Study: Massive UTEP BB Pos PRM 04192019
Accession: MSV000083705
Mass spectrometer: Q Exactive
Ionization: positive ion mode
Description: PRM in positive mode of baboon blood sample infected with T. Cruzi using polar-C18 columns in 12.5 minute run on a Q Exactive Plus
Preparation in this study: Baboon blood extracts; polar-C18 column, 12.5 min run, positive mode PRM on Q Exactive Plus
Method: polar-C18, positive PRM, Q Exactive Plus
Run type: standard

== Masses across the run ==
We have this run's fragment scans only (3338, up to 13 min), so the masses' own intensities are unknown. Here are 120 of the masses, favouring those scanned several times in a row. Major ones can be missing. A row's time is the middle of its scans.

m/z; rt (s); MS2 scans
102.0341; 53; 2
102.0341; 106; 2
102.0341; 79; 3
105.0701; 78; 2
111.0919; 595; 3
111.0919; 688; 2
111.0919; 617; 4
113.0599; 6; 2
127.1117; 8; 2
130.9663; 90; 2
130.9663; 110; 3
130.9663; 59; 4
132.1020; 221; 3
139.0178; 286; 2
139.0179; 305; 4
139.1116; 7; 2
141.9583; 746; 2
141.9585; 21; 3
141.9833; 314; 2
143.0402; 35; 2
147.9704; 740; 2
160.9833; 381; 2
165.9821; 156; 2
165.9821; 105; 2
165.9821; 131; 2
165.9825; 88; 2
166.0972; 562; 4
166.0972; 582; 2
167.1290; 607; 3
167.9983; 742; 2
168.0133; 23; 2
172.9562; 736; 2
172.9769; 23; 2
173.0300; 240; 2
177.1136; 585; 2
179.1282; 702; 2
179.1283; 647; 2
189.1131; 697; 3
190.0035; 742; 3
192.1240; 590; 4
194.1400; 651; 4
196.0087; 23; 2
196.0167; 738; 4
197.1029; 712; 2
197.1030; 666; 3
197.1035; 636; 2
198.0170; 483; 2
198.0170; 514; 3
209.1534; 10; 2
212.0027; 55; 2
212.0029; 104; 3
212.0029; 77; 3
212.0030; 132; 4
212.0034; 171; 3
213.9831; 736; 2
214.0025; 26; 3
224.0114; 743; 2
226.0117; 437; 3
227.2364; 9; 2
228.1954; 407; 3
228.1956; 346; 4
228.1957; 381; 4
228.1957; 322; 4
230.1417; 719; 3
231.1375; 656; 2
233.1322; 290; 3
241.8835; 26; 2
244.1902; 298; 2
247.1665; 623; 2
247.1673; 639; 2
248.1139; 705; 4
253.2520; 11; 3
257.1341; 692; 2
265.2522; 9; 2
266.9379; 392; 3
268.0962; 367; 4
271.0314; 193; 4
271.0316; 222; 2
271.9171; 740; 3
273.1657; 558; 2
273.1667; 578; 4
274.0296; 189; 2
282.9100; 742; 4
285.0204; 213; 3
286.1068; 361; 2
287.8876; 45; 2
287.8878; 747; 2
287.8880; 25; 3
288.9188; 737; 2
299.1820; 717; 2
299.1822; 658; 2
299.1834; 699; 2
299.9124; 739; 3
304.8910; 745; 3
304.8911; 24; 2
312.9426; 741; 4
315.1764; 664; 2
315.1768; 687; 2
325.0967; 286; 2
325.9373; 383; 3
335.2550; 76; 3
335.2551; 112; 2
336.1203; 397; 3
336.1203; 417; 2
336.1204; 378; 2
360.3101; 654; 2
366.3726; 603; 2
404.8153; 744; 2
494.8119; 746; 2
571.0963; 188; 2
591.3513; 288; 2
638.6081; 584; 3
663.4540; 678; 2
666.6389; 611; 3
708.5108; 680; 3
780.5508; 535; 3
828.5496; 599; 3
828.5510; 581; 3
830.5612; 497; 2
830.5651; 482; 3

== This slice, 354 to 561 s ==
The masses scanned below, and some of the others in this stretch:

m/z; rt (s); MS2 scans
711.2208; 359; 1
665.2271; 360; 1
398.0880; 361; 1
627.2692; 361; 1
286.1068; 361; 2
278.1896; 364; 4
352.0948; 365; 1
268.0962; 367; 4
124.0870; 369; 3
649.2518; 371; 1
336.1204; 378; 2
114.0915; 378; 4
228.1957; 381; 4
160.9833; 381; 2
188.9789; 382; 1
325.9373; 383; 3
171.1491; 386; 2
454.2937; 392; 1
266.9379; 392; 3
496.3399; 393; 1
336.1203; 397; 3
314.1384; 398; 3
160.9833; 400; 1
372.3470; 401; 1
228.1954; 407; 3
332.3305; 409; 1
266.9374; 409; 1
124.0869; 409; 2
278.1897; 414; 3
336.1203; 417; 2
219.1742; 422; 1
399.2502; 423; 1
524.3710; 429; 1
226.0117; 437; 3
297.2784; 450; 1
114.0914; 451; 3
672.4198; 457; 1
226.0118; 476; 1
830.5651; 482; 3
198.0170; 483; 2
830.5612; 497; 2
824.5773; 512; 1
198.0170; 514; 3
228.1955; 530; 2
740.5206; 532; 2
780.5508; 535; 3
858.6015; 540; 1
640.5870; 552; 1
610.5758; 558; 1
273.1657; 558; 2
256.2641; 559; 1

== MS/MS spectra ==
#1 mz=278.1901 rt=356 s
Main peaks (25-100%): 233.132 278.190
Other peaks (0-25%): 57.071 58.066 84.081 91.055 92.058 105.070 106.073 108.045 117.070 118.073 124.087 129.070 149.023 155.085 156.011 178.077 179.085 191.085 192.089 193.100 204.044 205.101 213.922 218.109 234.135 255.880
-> Ion formula C20H24N+; adduct and structure open. (p = 1.00). Likely class: Dibenzocycloheptenes.
Assigned peaks:
57.071 C4H9+
58.066 C3H8N+
84.081 C5H10N+ (C15H14 lost)
91.055 C7H7+ (C13H17N lost)
105.070 C8H9+ (C12H15N lost)
117.070 C9H9+ (C11H15N lost)
129.070 C10H9+ (C10H15N lost)
155.085 C12H11+ (C8H13N lost)
179.085 C14H11+ (C6H13N lost)
191.085 C15H11+ (C5H13N lost)
205.101 C16H13+ (C4H11N lost)
218.109 C17H14+•
233.132 C18H17+ (C2H7N lost)
278.190 C20H24N+ precursor

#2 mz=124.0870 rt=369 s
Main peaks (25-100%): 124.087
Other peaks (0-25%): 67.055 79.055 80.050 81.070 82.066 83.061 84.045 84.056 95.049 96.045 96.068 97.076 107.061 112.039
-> Ion formula C6H10N3+; adduct and structure open. (p = 1.00). Likely class: Diazines.
Assigned peaks:
67.055 C5H7+ (CH3N3 lost)
80.050 C5H6N+ (CH4N2 lost)
82.066 C5H8N+ (CH2N2 lost)
83.061 C4H7N2+ (C2H3N lost)
84.056 C3H6N3+ (C3H4 lost)
97.076 C5H9N2+ (HCN lost)
107.061 C6H7N2+ (NH3 lost)
124.087 C6H10N3+ precursor

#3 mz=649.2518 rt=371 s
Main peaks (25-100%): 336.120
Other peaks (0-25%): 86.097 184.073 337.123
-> [2M+Na]+ of C18H19NO4, probably Coumarin 314, CCOC(=O)c1cc2cc3c4c(c2oc1=O)CCCN4CCC3. (p = 0.88). Likely class: Coumarins and derivatives. Another ion of the same compound would help confirm this.
Assigned peaks:
336.120 C18H19NNaO4+

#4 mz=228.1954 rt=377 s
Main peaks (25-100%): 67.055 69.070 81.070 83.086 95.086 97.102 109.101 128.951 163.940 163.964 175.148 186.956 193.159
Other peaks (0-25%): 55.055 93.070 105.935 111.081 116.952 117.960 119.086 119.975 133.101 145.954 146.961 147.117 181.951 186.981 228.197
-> Ion formula C13H26NO2+; adduct and structure open. (p = 1.00).
Assigned peaks:
55.055 C4H7+ (C9H19NO2 lost)
67.055 C5H7+ (C8H19NO2 lost)
69.070 C5H9+ (C8H17NO2 lost)
81.070 C6H9+ (C7H17NO2 lost)
83.086 C6H11+ (C7H15NO2 lost)
93.070 C7H9+
95.086 C7H11+ (C6H15NO2 lost)
97.102 C7H13+ (C6H13NO2 lost)
109.101 C8H13+ (C5H13NO2 lost)
111.081 C7H11O+ (C6H15NO lost)
119.086 C9H11+
133.101 C10H13+
147.117 C11H15+
175.148 C13H19+ (2 H2O + NH3 lost)
193.159 C13H21O+ (H2O + NH3 lost)
228.197 C13H26NO2+ precursor

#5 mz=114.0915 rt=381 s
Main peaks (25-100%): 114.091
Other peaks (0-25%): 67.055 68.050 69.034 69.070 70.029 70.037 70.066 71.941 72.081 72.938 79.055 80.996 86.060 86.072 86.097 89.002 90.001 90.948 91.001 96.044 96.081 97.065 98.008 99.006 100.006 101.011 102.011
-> Likely formula C6H11NO ([M+H]+, ion C6H12NO+). (p = 0.70).
Structure candidates, most likely first:
Caprolactam, OC1=NCCCCC1 as [M+H]+: 32%
Aminocaproic acid, NCCCCCC(=O)O as [M+H-H2O]+: 5%
none of these: 63%
Assigned peaks:
67.055 C5H7+ (CH5NO lost)
68.050 C4H6N+ (C2H6O lost)
69.034 C4H5O+ (C2H7N lost)
69.070 C5H9+ (CH3NO lost)
70.029 C3H4NO+ (C3H8 lost)
70.066 C4H8N+ (C2H4O lost)
72.081 C4H10N+ (C2H2O lost)
79.055 C6H7+ (H2O + NH3 lost)
86.060 C4H8NO+ (C2H4 lost)
96.081 C6H10N+ (H2O lost)
97.065 C6H9O+ (NH3 lost)
114.091 C6H12NO+ precursor

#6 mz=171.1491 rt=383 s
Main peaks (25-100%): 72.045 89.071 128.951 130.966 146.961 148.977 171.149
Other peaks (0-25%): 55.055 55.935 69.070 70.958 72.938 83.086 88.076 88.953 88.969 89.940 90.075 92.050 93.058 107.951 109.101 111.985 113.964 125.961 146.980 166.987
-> Ion formula C9H19N2O+; adduct and structure open. This scan alone may not settle the call.

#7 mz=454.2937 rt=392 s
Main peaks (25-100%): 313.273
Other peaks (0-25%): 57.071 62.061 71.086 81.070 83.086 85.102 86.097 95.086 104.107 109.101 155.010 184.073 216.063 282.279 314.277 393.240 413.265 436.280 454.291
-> Ion formula C21H45NO7P+; adduct and structure open. (p = 1.00). Likely class: Glycerophospholipids.
Assigned peaks:
57.071 C4H9+
62.061 C2H8NO+
71.086 C5H11+
85.102 C6H13+
86.097 C5H12N+
95.086 C7H11+
155.010 C3H8O5P+
184.073 C5H15NO4P+
282.279 C18H36NO+ (C3H9O6P lost)
313.273 C19H37O3+ (C2H8NO4P lost)
393.240 C19H38O6P+ (C2H7NO lost)
413.265 C19H42O7P+ (C2H3N lost)
454.291 C21H45NO7P+ precursor

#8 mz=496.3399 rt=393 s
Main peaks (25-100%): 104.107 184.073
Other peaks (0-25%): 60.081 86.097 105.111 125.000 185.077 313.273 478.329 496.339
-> LPC 16:0, C24H50NO7P, [M+H]+; lysophosphatidylcholine by its class-specific fragments.
Assigned peaks:
60.081 C3H10N+
86.097 C5H12N+
104.107 C5H14NO+
125.000 C2H6O4P+
184.073 C5H15NO4P+
478.329 C24H49NO6P+ (H2O lost)
496.339 C24H51NO7P+ precursor

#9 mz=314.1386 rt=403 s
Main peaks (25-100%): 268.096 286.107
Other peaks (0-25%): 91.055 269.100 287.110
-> [M+H]+ of C18H19NO4: Coumarin 314, CCOC(=O)c1cc2cc3c4c(c2oc1=O)CCCN4CCC3. (p = 0.94). Likely class: Coumarins and derivatives.
Structure candidates for C18H19NO4 [M+H]+, most likely first:
Coumarin 314, CCOC(=O)c1cc2cc3c4c(c2oc1=O)CCCN4CCC3: 94%
none of these: 6%
Assigned peaks:
268.096 C16H14NO3+ (C2H6O lost)
286.107 C16H16NO4+ (C2H4 lost)

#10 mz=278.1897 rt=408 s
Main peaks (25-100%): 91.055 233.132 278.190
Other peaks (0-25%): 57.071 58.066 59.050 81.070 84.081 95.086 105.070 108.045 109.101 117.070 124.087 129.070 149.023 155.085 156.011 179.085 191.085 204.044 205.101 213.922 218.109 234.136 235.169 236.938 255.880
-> Ion formula C20H24N+; adduct and structure open. (p = 1.00). Likely class: Dibenzocycloheptenes.
Assigned peaks:
57.071 C4H9+
58.066 C3H8N+
81.070 C6H9+ (C14H15N lost)
84.081 C5H10N+ (C15H14 lost)
91.055 C7H7+ (C13H17N lost)
95.086 C7H11+ (C13H13N lost)
105.070 C8H9+ (C12H15N lost)
109.101 C8H13+ (C12H11N lost)
117.070 C9H9+ (C11H15N lost)
129.070 C10H9+ (C10H15N lost)
155.085 C12H11+ (C8H13N lost)
179.085 C14H11+ (C6H13N lost)
191.085 C15H11+ (C5H13N lost)
205.101 C16H13+ (C4H11N lost)
218.109 C17H14+•
233.132 C18H17+ (C2H7N lost)
278.190 C20H24N+ precursor

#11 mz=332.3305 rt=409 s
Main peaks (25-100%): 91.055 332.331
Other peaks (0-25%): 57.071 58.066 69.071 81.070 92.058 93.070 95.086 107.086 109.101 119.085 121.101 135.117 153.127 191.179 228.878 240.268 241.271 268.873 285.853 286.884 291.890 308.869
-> Benzyl-dimethyl-tetradecylammonium, CCCCCCCCCCCCCC[N+](C)(C)Cc1ccccc1 or a close isomer (C23H42N, [M]+). (p = 0.93). Likely class: Benzene and substituted derivatives.
Assigned peaks:
58.066 C3H8N+
91.055 C7H7+
95.086 C7H11+
109.101 C8H13+
135.117 C10H15+ (C13H27N lost)
191.179 C14H23+ (C9H19N lost)
240.268 C16H34N+ (C7H8 lost)
332.331 C23H42N+ precursor

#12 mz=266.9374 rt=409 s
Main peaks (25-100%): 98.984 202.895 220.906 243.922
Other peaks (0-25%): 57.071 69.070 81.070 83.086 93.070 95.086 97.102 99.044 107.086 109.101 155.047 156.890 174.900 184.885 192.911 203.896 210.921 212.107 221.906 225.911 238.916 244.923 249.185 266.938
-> Likely inorganic or metal-containing ion. This scan alone may not settle the call. (p = 0.78)

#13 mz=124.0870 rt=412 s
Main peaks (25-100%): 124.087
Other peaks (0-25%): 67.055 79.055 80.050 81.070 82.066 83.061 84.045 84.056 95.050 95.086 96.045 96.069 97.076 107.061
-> Ion formula C6H10N3+; adduct and structure open. (p = 1.00). Likely class: Diazines.
Assigned peaks:
67.055 C5H7+ (CH3N3 lost)
80.050 C5H6N+ (CH4N2 lost)
82.066 C5H8N+ (CH2N2 lost)
83.061 C4H7N2+ (C2H3N lost)
84.056 C3H6N3+ (C3H4 lost)
97.076 C5H9N2+ (HCN lost)
107.061 C6H7N2+ (NH3 lost)
124.087 C6H10N3+ precursor

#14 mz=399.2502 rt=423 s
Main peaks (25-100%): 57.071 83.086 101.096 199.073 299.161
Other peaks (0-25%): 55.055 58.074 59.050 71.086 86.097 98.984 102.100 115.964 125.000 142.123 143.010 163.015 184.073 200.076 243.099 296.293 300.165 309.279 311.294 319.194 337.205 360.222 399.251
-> [M+H]+ of C18H39O7P: Tri(butoxyethyl)phosphate, CCCCOCCOP(=O)(OCCOCCCC)OCCOCCCC. (p = 0.95). Likely class: Organic phosphoric acids and derivatives.
Structure candidates for C18H39O7P [M+H]+, most likely first:
Tri(butoxyethyl)phosphate, CCCCOCCOP(=O)(OCCOCCCC)OCCOCCCC: 95%
none of these: 5%
Assigned peaks:
55.055 C4H7+
57.071 C4H9+ (*CCCC)
59.050 C3H7O+
83.086 C6H11+
98.984 H4O4P+
101.096 C6H13O+ (*CCOCCCC)
125.000 C2H6O4P+
143.010 C2H8O5P+
199.073 C6H16O5P+
299.161 C12H28O6P+ (*OP(=O)(OCCOCCCC)OCCOCCCC)
399.251 C18H40O7P+ precursor

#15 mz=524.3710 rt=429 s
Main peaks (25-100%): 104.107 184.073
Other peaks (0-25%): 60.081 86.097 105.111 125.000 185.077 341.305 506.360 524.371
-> Lipid: LPC 18:0 (C26H54NO7P, [M+H]+).
Assigned peaks:
60.081 C3H10N+
86.097 C5H12N+
104.107 C5H14NO+
125.000 C2H6O4P+
184.073 C5H15NO4P+
506.360 C26H53NO6P+ (H2O lost)
524.371 C26H55NO7P+ precursor

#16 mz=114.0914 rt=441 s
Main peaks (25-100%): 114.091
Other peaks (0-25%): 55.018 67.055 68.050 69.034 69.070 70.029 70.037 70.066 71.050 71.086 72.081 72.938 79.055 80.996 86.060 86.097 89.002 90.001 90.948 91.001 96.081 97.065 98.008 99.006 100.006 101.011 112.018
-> Likely formula C6H11NO ([M+H]+, ion C6H12NO+). (p = 0.70).
Structure candidates, most likely first:
Caprolactam, OC1=NCCCCC1 as [M+H]+: 21%
Aminocaproic acid, NCCCCCC(=O)O as [M+H-H2O]+: 5%
none of these: 74%
Assigned peaks:
68.050 C4H6N+ (C2H6O lost)
69.034 C4H5O+ (C2H7N lost)
69.070 C5H9+ (CH3NO lost)
70.066 C4H8N+ (C2H4O lost)
72.081 C4H10N+ (C2H2O lost)
79.055 C6H7+ (H2O + NH3 lost)
86.060 C4H8NO+ (C2H4 lost)
96.081 C6H10N+ (H2O lost)
97.065 C6H9O+ (NH3 lost)
114.091 C6H12NO+ precursor

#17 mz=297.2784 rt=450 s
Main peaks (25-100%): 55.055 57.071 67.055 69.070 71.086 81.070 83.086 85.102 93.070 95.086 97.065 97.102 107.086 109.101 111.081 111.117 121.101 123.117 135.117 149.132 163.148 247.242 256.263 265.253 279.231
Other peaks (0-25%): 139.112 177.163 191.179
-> Tentatively the lipid FA 18:1 methyl ester (C19H36O2, [M+H]+). (p = 0.64).
Assigned peaks:
55.055 C4H7+
57.071 C4H9+
67.055 C5H7+
69.070 C5H9+
71.086 C5H11+
81.070 C6H9+
83.086 C6H11+
85.102 C6H13+
93.070 C7H9+
95.086 C7H11+
97.065 C6H9O+
97.102 C7H13+
107.086 C8H11+
109.101 C8H13+ (C11H24O2 lost)
111.081 C7H11O+ (C12H26O lost)
111.117 C8H15+ (C11H22O2 lost)
121.101 C9H13+
123.117 C9H15+ (C10H22O2 lost)
135.117 C10H15+
139.112 C9H15O+ (C10H22O lost)
149.132 C11H17+
163.148 C12H19+
247.242 C18H31+
265.253 C18H33O+ (CH4O lost)

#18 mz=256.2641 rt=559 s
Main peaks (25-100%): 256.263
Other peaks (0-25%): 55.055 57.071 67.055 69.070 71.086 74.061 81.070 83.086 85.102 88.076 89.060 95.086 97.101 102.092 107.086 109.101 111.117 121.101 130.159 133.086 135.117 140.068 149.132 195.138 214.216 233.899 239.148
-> Tentatively Palmitamide, CCCCCCCCCCCCCCCC(N)=O or a related isomer (C16H33NO, [M+H]+). (p = 0.58).
Assigned peaks:
55.055 C4H7+
57.071 C4H9+ (C12H25NO lost)
67.055 C5H7+
69.070 C5H9+ (C11H25NO lost)
71.086 C5H11+ (C11H23NO lost)
74.061 C3H8NO+ (C13H26 lost)
81.070 C6H9+
83.086 C6H11+ (C10H23NO lost)
85.102 C6H13+ (C10H21NO lost)
88.076 C4H10NO+ (C12H24 lost)
95.086 C7H11+
97.101 C7H13+ (C9H21NO lost)
102.092 C5H12NO+ (C11H22 lost)
107.086 C8H11+
109.101 C8H13+
111.117 C8H15+ (C8H19NO lost)
121.101 C9H13+
130.159 C8H20N+ (C8H14O lost)
135.117 C10H15+
214.216 C13H28NO+ (C3H6 lost)
256.263 C16H34NO+ precursor

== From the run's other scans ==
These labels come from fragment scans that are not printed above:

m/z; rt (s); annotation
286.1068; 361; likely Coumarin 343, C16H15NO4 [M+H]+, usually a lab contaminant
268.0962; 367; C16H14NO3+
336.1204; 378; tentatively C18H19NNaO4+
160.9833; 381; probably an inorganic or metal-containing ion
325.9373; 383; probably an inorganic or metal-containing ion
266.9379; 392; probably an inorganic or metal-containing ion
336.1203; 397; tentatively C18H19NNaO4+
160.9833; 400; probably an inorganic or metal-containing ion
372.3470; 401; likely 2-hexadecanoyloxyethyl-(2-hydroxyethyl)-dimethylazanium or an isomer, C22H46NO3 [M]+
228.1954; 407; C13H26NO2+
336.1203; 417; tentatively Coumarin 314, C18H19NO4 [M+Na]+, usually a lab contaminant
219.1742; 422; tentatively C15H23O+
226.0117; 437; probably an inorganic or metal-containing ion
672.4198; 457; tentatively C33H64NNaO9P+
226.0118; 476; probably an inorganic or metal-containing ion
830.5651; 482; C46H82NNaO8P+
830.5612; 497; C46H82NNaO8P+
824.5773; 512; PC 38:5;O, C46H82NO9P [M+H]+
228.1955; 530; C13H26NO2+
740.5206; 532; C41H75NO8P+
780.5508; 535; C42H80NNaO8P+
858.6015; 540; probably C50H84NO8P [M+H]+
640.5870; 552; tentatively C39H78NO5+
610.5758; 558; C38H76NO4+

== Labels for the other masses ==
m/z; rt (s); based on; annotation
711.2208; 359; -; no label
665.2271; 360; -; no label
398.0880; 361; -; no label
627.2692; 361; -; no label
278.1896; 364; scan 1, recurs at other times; C20H24N+ (perhaps background, or a peak's tail)
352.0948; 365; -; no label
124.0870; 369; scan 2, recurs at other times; C6H10N3+ (perhaps background, or a peak's tail)
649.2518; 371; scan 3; likely Coumarin 314, C18H19NO4 [2M+Na]+, usually a lab contaminant
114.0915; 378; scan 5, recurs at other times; probably C6H11NO [M+H]+ (perhaps background, or a peak's tail)
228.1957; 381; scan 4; C13H26NO2+
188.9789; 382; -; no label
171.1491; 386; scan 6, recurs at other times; probably C9H19N2O+ (perhaps background, or a peak's tail)
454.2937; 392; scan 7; C21H45NO7P+
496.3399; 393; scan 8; LPC 16:0, C24H50NO7P [M+H]+
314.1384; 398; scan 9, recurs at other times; Coumarin 314, C18H19NO4 [M+H]+, usually a lab contaminant (perhaps background, or a peak's tail)
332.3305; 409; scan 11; Benzyl-dimethyl-tetradecylammonium or an isomer, C23H42N [M]+, usually a lab contaminant
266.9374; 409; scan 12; probably an inorganic or metal-containing ion
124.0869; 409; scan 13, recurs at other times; C6H10N3+ (perhaps background, or a peak's tail)
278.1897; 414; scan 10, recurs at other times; C20H24N+ (perhaps background, or a peak's tail)
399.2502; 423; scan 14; Tri(butoxyethyl)phosphate, C18H39O7P [M+H]+, usually a lab contaminant
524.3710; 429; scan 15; LPC 18:0, C26H54NO7P [M+H]+
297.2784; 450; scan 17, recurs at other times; tentatively FA 18:1 methyl ester, C19H36O2 [M+H]+ (perhaps background, or a peak's tail)
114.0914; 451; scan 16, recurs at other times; probably C6H11NO [M+H]+ (perhaps background, or a peak's tail)
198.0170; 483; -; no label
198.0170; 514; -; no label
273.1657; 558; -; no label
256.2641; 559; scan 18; tentatively Palmitamide or an isomer, C16H33NO [M+H]+, usually a lab contaminant